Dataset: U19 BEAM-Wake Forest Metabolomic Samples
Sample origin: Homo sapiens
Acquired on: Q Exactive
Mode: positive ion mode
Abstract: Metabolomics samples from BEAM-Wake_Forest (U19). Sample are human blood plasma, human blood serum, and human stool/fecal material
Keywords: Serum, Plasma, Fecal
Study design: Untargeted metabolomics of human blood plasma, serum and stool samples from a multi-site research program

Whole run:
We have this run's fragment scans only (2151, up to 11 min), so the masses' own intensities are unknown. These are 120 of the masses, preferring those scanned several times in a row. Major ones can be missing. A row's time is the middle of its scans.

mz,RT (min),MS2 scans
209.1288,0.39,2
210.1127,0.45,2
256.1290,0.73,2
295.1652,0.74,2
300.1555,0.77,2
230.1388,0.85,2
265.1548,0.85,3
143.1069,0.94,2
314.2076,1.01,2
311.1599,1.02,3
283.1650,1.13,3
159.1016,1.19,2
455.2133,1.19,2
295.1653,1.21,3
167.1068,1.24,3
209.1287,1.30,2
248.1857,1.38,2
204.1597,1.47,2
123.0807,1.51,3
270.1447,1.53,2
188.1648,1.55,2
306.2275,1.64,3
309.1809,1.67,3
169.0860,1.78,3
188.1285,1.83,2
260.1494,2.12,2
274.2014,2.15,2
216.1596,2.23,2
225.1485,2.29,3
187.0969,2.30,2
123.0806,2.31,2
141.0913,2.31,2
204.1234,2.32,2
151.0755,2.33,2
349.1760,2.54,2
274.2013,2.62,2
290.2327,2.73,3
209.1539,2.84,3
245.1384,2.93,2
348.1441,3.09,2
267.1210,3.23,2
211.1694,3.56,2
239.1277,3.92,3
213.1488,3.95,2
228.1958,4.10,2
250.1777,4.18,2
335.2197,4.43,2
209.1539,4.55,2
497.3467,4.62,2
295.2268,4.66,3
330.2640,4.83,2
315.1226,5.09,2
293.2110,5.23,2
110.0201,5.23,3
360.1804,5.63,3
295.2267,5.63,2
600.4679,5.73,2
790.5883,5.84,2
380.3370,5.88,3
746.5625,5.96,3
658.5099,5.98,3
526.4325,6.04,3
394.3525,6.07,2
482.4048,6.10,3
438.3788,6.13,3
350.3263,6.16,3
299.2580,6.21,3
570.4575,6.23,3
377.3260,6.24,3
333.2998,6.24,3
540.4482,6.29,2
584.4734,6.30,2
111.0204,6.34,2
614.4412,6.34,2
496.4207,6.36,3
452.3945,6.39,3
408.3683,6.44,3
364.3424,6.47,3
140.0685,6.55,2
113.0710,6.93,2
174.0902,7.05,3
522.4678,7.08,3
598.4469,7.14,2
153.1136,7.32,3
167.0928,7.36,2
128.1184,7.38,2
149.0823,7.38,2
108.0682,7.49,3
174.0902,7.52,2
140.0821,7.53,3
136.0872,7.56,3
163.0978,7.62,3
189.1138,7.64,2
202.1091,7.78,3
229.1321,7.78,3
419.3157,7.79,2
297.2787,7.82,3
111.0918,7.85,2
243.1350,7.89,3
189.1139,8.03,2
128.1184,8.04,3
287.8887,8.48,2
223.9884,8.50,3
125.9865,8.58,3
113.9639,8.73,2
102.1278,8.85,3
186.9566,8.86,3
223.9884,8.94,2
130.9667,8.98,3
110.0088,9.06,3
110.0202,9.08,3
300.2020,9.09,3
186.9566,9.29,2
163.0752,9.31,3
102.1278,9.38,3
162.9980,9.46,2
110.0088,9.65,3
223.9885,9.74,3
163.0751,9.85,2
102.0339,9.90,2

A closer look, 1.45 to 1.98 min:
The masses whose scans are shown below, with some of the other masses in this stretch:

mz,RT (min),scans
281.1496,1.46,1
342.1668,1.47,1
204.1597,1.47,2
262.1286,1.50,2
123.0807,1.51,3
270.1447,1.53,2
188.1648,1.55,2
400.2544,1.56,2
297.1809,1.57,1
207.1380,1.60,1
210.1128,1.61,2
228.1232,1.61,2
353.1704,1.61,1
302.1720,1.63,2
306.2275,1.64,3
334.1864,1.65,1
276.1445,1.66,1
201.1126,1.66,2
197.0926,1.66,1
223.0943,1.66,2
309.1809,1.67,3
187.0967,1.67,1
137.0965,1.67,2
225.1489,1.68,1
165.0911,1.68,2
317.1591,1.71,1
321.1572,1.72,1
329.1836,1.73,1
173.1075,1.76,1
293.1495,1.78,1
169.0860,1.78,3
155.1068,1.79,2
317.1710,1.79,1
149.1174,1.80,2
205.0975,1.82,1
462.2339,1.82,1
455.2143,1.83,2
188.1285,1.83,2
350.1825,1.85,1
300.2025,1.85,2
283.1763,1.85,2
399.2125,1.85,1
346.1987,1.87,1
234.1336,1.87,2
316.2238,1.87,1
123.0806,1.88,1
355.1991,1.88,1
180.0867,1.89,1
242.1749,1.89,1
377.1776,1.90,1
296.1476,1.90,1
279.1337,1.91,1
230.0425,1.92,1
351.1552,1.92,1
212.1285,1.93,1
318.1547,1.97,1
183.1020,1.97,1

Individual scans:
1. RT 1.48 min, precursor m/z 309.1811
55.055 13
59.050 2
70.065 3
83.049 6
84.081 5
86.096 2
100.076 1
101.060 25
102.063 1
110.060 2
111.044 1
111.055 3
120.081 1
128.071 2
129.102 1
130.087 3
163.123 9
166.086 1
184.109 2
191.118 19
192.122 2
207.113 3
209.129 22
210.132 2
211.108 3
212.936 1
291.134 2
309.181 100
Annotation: Composition C16H25N2O4+; not identified further. (p = 0.98).
Peaks: 55.055 C4H7+; 59.050 C3H7O+; 70.065 C4H8N+; 83.049 C5H7O+; 84.081 C5H10N+; 86.096 C5H12N+; 100.076 C5H10NO+; 101.060 C5H9O2+; 110.060 C6H8NO+; 111.044 C6H7O2+; 111.055 C5H7N2O+; 120.081 C8H10N+; 128.071 C6H10NO2+; 129.102 C6H13N2O+; 130.087 C6H12NO2+; 163.123 C10H15N2+; 166.086 C9H12NO2+; 191.118 C11H15N2O+; 207.113 C11H15N2O2+; 209.129 C11H17N2O2+; 211.108 C10H15N2O3+; 309.181 precursor

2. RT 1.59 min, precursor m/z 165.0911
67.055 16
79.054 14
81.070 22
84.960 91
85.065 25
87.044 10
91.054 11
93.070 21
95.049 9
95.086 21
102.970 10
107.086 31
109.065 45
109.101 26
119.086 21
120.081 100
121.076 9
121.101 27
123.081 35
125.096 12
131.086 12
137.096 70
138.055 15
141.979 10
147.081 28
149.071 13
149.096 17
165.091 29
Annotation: Neutral losses: H2O to 147.081, CO to 137.096, C2H2O to 123.081, CO2 to 121.101. Fragments with one fitting formula: 149.096 C10H13O+, 137.096 C9H13O+, 131.086 C10H11+, 125.096 C8H13O+, 123.081 C8H11O+, 121.101 C9H13+, 121.076 C7H9N2+, 120.081 C8H10N+, 119.086 C9H11+, 109.101 C8H13+, 109.065 C7H9O+, 107.086 C8H11+, 95.086 C7H11+, 95.049 C6H7O+, 93.070 C7H9+, 91.054 C7H7+, 87.044 C4H7O2+, 85.065 C5H9O+, 81.070 C6H9+, 79.054 C6H7+, 67.055 C5H7+. Often a marker: 120.081 (phenylalanine immonium); isomers are possible. No formula scored well. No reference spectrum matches.

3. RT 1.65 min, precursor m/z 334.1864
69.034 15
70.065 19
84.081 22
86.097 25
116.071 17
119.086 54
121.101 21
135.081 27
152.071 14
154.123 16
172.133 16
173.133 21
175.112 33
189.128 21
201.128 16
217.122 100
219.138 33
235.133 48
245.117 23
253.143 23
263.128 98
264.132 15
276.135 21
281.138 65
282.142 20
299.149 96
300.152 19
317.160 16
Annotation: Composition C15H28NO7+; not identified further. (p = 0.99).
Peaks: 69.034 C4H5O+; 119.086 C9H11+; 121.101 C9H13+; 135.081 C9H11O+; 152.071 C8H10NO2+; 154.123 C9H16NO+; 172.133 C9H18NO2+; 173.133 C13H17+; 175.112 C12H15O+; 189.128 C13H17O+; 201.128 C14H17O+; 217.122 C14H17O2+; 219.138 C14H19O2+; 235.133 C14H19O3+; 245.117 C15H17O3+; 253.143 C14H21O4+; 263.128 C15H19O4+; 281.138 C15H21O5+; 299.149 C15H23O6+; 317.160 C15H25O7+

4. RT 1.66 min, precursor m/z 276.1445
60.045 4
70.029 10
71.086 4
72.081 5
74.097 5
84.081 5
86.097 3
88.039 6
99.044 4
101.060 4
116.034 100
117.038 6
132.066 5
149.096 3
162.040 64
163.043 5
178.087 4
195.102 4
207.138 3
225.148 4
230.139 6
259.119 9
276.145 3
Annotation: Tentative composition C12H22NO6+. (p = 0.69).
Peaks: 60.045 C2H6NO+; 70.029 C3H4NO+; 71.086 C5H11+; 72.081 C4H10N+; 74.097 C4H12N+; 84.081 C5H10N+; 88.039 C3H6NO2+; 116.034 C4H6NO3+; 132.066 C5H10NO3+; 162.040 C5H8NO5+; 230.139 C11H20NO4+; 276.145 precursor

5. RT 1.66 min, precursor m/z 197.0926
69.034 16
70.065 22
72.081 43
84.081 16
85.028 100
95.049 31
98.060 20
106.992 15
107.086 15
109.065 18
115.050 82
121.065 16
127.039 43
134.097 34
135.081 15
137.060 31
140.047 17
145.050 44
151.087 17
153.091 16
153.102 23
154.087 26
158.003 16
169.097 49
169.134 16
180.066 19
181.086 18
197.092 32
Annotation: Level 4: C9H13N2O3+.
Peaks: 69.034 C4H5O+; 70.065 C4H8N+; 72.081 C4H10N+; 84.081 C5H10N+; 85.028 C4H5O2+; 95.049 C6H7O+; 98.060 C5H8NO+; 107.086 C8H11+; 109.065 C7H9O+; 115.050 C4H7N2O2+; 121.065 C8H9O+; 127.039 C6H7O3+; 137.060 C8H9O2+; 140.047 C7H8O3+•; 151.087 C8H11N2O+; 153.102 C8H13N2O+; 154.087 C8H12NO2+; 169.097 C8H13N2O2+; 180.066 C9H10NO3+; 197.092 precursor

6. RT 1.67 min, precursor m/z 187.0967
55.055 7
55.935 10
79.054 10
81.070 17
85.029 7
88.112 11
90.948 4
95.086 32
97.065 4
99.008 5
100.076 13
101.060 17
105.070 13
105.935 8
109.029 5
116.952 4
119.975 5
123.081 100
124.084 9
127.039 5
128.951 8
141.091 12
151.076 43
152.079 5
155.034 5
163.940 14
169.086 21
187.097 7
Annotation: C9H15O4+; most likely C9H14O4 as [M+H]+. No structure assigned. (p = 0.88).
Peaks: 55.055 C4H7+; 79.054 C6H7+; 81.070 C6H9+; 85.029 C4H5O2+; 95.086 C7H11+; 97.065 C6H9O+; 99.008 C4H3O3+; 101.060 C5H9O2+; 105.070 C8H9+; 109.029 C6H5O2+; 123.081 C8H11O+; 127.039 C6H7O3+; 141.091 C8H13O2+; 151.076 C9H11O2+; 169.086 C9H13O3+; 187.097 precursor

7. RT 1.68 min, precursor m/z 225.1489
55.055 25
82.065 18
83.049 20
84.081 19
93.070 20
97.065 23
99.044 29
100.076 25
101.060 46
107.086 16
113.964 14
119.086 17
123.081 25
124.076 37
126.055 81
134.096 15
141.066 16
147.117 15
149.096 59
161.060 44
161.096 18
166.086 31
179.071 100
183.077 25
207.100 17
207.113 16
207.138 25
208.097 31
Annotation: Neutral losses: H2O to 207.138. Fragments with one fitting formula: 149.096 C10H13O+, 147.117 C11H15+, 123.081 C8H11O+, 119.086 C9H11+, 107.086 C8H11+, 101.060 C5H9O2+, 99.044 C5H7O2+, 97.065 C6H9O+, 93.070 C7H9+, 83.049 C5H7O+, 55.055 C4H7+. No formula scored well. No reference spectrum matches.

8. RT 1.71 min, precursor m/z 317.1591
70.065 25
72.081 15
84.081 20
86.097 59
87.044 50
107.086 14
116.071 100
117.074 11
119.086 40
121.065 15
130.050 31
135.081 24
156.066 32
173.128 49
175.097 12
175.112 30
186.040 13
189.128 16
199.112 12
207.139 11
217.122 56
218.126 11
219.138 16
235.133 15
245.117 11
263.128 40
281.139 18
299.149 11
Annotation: Neutral losses: H2O to 299.149, 2 H2O to 281.139, 3 H2O to 263.128. Fragments with one fitting formula: 156.066 C7H10NO3+, 135.081 C9H11O+, 130.050 C5H8NO3+, 121.065 C8H9O+, 119.086 C9H11+, 116.071 C5H10NO2+, 107.086 C8H11+, 87.044 C4H7O2+, 86.097 C5H12N+, 84.081 C5H10N+, 72.081 C4H10N+, 70.065 C4H8N+. Often a marker: 86.097 (leucine or isoleucine immonium), 84.081 (lysine or pipecolate immonium), 70.065 (proline immonium); isomers are possible. No formula scored well. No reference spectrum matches.

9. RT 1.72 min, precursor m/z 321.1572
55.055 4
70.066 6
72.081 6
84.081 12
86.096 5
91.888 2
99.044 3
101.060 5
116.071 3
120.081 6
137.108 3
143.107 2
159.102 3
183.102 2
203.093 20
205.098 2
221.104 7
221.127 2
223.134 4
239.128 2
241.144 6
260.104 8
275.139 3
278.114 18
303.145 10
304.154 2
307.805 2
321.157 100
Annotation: Tentative composition C15H21N4O4+. A better scan would help confirm this. (p = 0.68).
Peaks: 55.055 C4H7+; 70.066 C4H8N+; 72.081 C4H10N+; 84.081 C5H10N+; 86.096 C5H12N+; 99.044 C5H7O2+; 101.060 C5H9O2+; 116.071 C5H10NO2+; 120.081 C8H10N+; 137.108 C8H13N2+; 143.107 C8H15O2+; 159.102 C8H15O3+; 183.102 C10H15O3+; 203.093 C10H11N4O+; 221.104 C10H13N4O2+; 223.134 C13H19O3+; 239.128 C13H19O4+; 260.104 C13H14N3O3+; 278.114 C13H16N3O4+; 303.145 C15H19N4O3+; 304.154 C15H20N4O3+•; 321.157 precursor

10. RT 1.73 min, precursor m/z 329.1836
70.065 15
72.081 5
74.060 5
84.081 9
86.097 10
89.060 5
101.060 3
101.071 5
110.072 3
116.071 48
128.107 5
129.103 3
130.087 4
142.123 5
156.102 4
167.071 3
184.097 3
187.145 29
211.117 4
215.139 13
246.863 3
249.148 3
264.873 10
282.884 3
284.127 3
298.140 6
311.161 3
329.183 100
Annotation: Fragments with one fitting formula: 167.071 C9H11O3+, 156.102 C8H14NO2+, 142.123 C8H16NO+, 130.087 C6H12NO2+, 129.103 C6H13N2O+, 128.107 C7H14NO+, 116.071 C5H10NO2+, 110.072 C5H8N3+, 101.071 C4H9N2O+, 101.060 C5H9O2+, 89.060 C4H9O2+, 86.097 C5H12N+, 84.081 C5H10N+, 74.060 C3H8NO+, 72.081 C4H10N+, 70.065 C4H8N+. Often a marker: 86.097 (leucine or isoleucine immonium), 84.081 (lysine or pipecolate immonium), 70.065 (proline immonium); isomers are possible. No formula scored well. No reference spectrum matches.

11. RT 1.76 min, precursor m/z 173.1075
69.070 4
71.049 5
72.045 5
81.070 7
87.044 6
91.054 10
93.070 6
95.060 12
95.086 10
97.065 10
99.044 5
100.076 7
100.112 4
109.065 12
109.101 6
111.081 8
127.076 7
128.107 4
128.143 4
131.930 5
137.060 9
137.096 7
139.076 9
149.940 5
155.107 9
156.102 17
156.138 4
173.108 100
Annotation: Tentative composition C11H13N2+. This spectrum alone may not be enough to confirm it.

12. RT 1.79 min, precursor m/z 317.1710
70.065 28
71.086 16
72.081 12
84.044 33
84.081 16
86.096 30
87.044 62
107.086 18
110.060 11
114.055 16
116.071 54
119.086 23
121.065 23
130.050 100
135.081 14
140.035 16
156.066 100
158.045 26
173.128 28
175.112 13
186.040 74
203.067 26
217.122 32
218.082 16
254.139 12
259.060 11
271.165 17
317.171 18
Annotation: C14H25N2O6+; most likely C14H24N2O6 as [M+H]+. No structure assigned. (p = 0.90). Likely class: Carboxylic acids and derivatives.
Peaks: 70.065 C4H8N+; 71.086 C5H11+; 72.081 C4H10N+; 84.044 C4H6NO+; 84.081 C5H10N+; 86.096 C5H12N+; 87.044 C4H7O2+; 107.086 C8H11+; 110.060 C6H8NO+; 114.055 C5H8NO2+; 116.071 C5H10NO2+; 119.086 C9H11+; 121.065 C8H9O+; 130.050 C5H8NO3+; 135.081 C9H11O+; 140.035 C6H6NO3+; 156.066 C7H10NO3+; 158.045 C6H8NO4+; 173.128 C8H17N2O2+; 175.112 C12H15O+; 186.040 C7H8NO5+; 203.067 C7H11N2O5+; 218.082 C12H12NO3+; 254.139 C13H20NO4+; 271.165 C13H23N2O4+; 317.171 precursor

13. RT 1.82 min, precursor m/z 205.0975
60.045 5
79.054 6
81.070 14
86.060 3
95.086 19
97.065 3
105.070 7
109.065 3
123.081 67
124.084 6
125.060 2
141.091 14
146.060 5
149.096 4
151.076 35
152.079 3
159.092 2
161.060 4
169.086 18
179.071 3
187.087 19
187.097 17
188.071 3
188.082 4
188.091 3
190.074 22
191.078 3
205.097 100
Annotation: C11H13N2O2+; most likely C11H12N2O2 as [M+H]+. No structure assigned. (p = 0.74).
Peaks: 60.045 C2H6NO+; 79.054 C6H7+; 81.070 C6H9+; 86.060 C4H8NO+; 95.086 C7H11+; 105.070 C8H9+; 109.065 C7H9O+; 123.081 C8H11O+; 146.060 C9H8NO+; 149.096 C10H13O+; 151.076 C9H11O2+; 161.060 C10H9O2+; 187.087 C11H11N2O+; 188.071 C11H10NO2+; 190.074 C10H10N2O2+•; 205.097 precursor

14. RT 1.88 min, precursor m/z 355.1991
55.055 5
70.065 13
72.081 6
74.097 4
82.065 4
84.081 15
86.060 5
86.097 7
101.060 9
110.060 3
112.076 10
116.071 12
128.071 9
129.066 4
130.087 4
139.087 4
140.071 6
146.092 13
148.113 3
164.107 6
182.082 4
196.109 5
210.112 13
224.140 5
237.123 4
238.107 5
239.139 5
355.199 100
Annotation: Fragments with one fitting formula: 164.107 C10H14NO+, 148.113 C10H14N+, 146.092 C5H12N3O2+, 140.071 C7H10NO2+, 139.087 C7H11N2O+, 130.087 C6H12NO2+, 129.066 C5H9N2O2+, 128.071 C6H10NO2+, 116.071 C5H10NO2+, 112.076 C6H10NO+, 110.060 C6H8NO+, 101.060 C5H9O2+, 86.097 C5H12N+, 86.060 C4H8NO+, 84.081 C5H10N+, 82.065 C5H8N+, 74.097 C4H12N+, 72.081 C4H10N+, 70.065 C4H8N+, 55.055 C4H7+. Often a marker: 86.097 (leucine or isoleucine immonium), 84.081 (lysine or pipecolate immonium), 70.065 (proline immonium); isomers are possible. No formula scored well. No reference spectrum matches.

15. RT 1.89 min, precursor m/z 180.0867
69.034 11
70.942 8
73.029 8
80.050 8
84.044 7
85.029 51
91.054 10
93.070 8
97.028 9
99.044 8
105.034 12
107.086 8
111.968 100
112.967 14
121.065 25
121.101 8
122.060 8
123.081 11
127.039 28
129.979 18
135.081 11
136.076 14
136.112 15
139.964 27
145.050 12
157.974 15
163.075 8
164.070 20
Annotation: C6H14NO5+; most likely C6H10O5 as [M+NH4]+. No structure assigned. Much of the strong signal is not assigned to this ion.

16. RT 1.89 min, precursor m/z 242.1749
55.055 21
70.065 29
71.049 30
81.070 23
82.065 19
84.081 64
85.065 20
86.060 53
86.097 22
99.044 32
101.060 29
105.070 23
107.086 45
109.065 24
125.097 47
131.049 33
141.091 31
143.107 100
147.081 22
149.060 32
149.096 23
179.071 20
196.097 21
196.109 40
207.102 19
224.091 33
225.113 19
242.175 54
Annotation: Tentative composition C13H24NO3+. (p = 0.86).
Peaks: 55.055 C4H7+; 70.065 C4H8N+; 71.049 C4H7O+; 81.070 C6H9+; 82.065 C5H8N+; 84.081 C5H10N+; 85.065 C5H9O+; 86.060 C4H8NO+; 86.097 C5H12N+; 99.044 C5H7O2+; 101.060 C5H9O2+; 105.070 C8H9+; 107.086 C8H11+; 109.065 C7H9O+; 125.097 C8H13O+; 131.049 C9H7O+; 141.091 C8H13O2+; 143.107 C8H15O2+; 147.081 C10H11O+; 149.096 C10H13O+; 242.175 precursor

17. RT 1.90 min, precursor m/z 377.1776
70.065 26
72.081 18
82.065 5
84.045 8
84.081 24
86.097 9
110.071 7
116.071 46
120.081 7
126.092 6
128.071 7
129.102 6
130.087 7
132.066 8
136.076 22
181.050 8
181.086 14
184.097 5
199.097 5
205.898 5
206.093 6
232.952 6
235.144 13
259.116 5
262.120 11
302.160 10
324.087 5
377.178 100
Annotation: Fragments with one fitting formula: 136.076 C8H10NO+, 132.066 C5H10NO3+, 130.087 C6H12NO2+, 129.102 C6H13N2O+, 128.071 C6H10NO2+, 126.092 C7H12NO+, 120.081 C8H10N+, 116.071 C5H10NO2+, 110.071 C5H8N3+, 86.097 C5H12N+, 84.081 C5H10N+, 84.045 C4H6NO+, 82.065 C5H8N+, 72.081 C4H10N+, 70.065 C4H8N+. Often a marker: 136.076 (tyrosine immonium), 120.081 (phenylalanine immonium), 110.071 (histidine immonium); isomers are possible. No formula scored well. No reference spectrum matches.

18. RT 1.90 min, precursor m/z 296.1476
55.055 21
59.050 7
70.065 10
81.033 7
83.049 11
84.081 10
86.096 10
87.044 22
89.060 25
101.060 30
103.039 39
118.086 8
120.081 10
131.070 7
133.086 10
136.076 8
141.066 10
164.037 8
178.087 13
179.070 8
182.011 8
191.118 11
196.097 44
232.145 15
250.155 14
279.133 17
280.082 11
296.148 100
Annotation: Fragments with one fitting formula: 136.076 C8H10NO+, 133.086 C6H13O3+, 131.070 C6H11O3+, 120.081 C8H10N+, 118.086 C5H12NO2+, 103.039 C4H7O3+, 101.060 C5H9O2+, 89.060 C4H9O2+, 87.044 C4H7O2+, 86.096 C5H12N+, 84.081 C5H10N+, 83.049 C5H7O+, 81.033 C5H5O+, 70.065 C4H8N+, 59.050 C3H7O+, 55.055 C4H7+. Often a marker: 136.076 (tyrosine immonium), 133.086 (polyethylene glycol unit), 120.081 (phenylalanine immonium); isomers are possible. No formula scored well. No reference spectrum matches.

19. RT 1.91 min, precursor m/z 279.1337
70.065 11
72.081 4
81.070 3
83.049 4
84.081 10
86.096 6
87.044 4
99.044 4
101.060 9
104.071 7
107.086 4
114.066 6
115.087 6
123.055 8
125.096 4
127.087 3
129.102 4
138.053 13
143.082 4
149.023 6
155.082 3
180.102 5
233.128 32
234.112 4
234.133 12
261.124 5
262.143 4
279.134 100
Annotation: Tentative composition C14H19N2O4+. This ion alone may not settle the call. (p = 0.78).
Peaks: 70.065 C4H8N+; 72.081 C4H10N+; 81.070 C6H9+; 83.049 C5H7O+; 84.081 C5H10N+; 86.096 C5H12N+; 87.044 C4H7O2+; 99.044 C5H7O2+; 101.060 C5H9O2+; 104.071 C4H10NO2+; 107.086 C8H11+; 115.087 C5H11N2O+; 123.055 C6H7N2O+; 125.096 C8H13O+; 127.087 C6H11N2O+; 129.102 C6H13N2O+; 143.082 C6H11N2O2+; 149.023 C8H5O3+; 155.082 C7H11N2O2+; 180.102 C10H14NO2+; 233.128 C13H17N2O2+; 234.112 C13H16NO3+; 261.124 C14H17N2O3+; 279.134 precursor

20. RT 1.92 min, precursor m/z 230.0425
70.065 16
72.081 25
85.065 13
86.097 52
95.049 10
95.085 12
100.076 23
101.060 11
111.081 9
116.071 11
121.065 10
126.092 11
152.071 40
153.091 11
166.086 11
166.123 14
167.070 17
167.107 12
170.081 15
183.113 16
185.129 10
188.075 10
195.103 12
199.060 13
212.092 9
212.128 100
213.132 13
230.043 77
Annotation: Tentative composition C10H9NNaO4+. This ion alone may not settle the call. Much of the strong signal is not assigned to this ion.

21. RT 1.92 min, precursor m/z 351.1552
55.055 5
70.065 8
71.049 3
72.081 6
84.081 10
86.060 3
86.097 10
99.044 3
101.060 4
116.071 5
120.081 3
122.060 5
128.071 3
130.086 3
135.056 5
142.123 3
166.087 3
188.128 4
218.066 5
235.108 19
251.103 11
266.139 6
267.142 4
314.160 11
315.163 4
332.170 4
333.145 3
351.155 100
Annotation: Tentative composition C17H23N2O6+. (p = 0.65).
Peaks: 55.055 C4H7+; 70.065 C4H8N+; 71.049 C4H7O+; 72.081 C4H10N+; 84.081 C5H10N+; 86.060 C4H8NO+; 86.097 C5H12N+; 99.044 C5H7O2+; 101.060 C5H9O2+; 116.071 C5H10NO2+; 120.081 C8H10N+; 122.060 C7H8NO+; 128.071 C6H10NO2+; 130.086 C6H12NO2+; 135.056 C7H7N2O+; 142.123 C8H16NO+; 166.087 C9H12NO2+; 188.128 C9H18NO3+; 218.066 C8H12NO6+; 235.108 C12H15N2O3+; 251.103 C12H15N2O4+; 266.139 C14H20NO4+; 333.145 C17H21N2O5+; 351.155 precursor

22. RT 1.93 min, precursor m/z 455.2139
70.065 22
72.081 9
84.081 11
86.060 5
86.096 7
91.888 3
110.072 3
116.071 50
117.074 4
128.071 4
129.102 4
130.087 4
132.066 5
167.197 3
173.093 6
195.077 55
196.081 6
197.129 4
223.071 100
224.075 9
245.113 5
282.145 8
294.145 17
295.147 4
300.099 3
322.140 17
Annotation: Fragments with one fitting formula: 173.093 C7H13N2O3+, 116.071 C5H10NO2+, 86.096 C5H12N+, 86.060 C4H8NO+, 84.081 C5H10N+, 72.081 C4H10N+, 70.065 C4H8N+. Often a marker: 70.065 (proline immonium); isomers are possible. Candidate ion formulas, none certain: C20H31N4O8+, score 0.41. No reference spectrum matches.

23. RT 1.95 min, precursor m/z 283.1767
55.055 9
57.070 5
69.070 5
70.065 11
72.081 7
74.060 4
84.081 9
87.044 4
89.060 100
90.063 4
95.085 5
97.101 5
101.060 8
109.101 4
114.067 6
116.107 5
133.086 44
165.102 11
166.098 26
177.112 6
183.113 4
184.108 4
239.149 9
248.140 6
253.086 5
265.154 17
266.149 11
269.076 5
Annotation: Tentative composition C13H23N4O3+. (p = 0.61).
Peaks: 55.055 C4H7+; 57.070 C4H9+; 69.070 C5H9+; 70.065 C4H8N+; 72.081 C4H10N+; 74.060 C3H8NO+; 84.081 C5H10N+; 87.044 C4H7O2+; 95.085 C7H11+; 97.101 C7H13+; 101.060 C5H9O2+; 109.101 C8H13+; 114.067 C4H8N3O+; 116.107 C6H14NO+; 165.102 C9H13N2O+; 166.098 C8H12N3O+; 183.113 C9H15N2O2+; 184.108 C8H14N3O2+; 248.140 C13H18N3O2+; 266.149 C13H20N3O3+

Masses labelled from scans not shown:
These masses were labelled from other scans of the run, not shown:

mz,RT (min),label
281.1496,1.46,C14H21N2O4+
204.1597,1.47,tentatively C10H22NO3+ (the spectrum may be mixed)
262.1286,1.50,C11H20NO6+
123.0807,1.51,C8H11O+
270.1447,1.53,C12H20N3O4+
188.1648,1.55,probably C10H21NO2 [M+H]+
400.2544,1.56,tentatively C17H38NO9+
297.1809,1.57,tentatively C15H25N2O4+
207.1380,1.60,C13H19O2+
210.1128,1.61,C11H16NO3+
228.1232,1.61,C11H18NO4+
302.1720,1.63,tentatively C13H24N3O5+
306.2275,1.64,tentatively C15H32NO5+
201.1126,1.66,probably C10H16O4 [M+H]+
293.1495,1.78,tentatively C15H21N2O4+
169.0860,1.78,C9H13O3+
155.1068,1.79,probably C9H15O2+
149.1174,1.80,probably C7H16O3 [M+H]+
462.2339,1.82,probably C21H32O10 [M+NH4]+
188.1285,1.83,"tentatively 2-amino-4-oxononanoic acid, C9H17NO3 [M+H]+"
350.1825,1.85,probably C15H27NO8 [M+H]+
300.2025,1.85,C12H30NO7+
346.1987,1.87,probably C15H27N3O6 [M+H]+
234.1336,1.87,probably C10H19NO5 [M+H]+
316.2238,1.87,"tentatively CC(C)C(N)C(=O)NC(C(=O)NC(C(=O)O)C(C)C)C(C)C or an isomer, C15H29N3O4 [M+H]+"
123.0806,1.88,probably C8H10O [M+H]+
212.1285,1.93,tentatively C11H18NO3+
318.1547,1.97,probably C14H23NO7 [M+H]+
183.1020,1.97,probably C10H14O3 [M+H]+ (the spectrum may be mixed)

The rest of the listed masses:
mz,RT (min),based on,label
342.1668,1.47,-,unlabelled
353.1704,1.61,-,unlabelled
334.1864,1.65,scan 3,C15H28NO7+
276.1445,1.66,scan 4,tentatively C12H22NO6+
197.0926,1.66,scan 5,C9H13N2O3+
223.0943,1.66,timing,probably [M+Na]+ of the molecule that gives 201.1126 (C10H16O4)
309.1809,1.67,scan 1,C16H25N2O4+
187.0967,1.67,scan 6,probably C9H14O4 [M+H]+
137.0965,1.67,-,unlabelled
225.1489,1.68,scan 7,unlabelled
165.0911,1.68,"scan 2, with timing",probably [M+H-2H2O]+ of the molecule that gives 201.1126 (C10H16O4)
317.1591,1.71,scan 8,unlabelled
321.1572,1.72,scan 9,tentatively C15H21N4O4+
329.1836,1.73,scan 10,unlabelled
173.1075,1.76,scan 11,tentatively C11H13N2+
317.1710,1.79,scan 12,probably C14H24N2O6 [M+H]+
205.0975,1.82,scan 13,probably C11H12N2O2 [M+H]+
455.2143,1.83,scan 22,unlabelled
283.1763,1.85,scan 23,tentatively C13H23N4O3+
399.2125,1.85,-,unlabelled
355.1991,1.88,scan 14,unlabelled
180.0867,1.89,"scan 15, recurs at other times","probably C6H10O5 [M+NH4]+ (the spectrum may be mixed) (perhaps background, or a peak's tail)"
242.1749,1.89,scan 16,tentatively C13H24NO3+
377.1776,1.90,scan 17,unlabelled
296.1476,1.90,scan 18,unlabelled
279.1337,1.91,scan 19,tentatively C14H19N2O4+
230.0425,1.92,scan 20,tentatively C10H9NNaO4+ (the spectrum may be mixed)
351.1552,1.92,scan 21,tentatively C17H23N2O6+

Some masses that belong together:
- At 1.66 min, 3 masses probably come from one molecule, C10H16O4: 201.1126 [M+H]+, 223.0943 [M+Na]+ and 165.0911 [M+H-2H2O]+.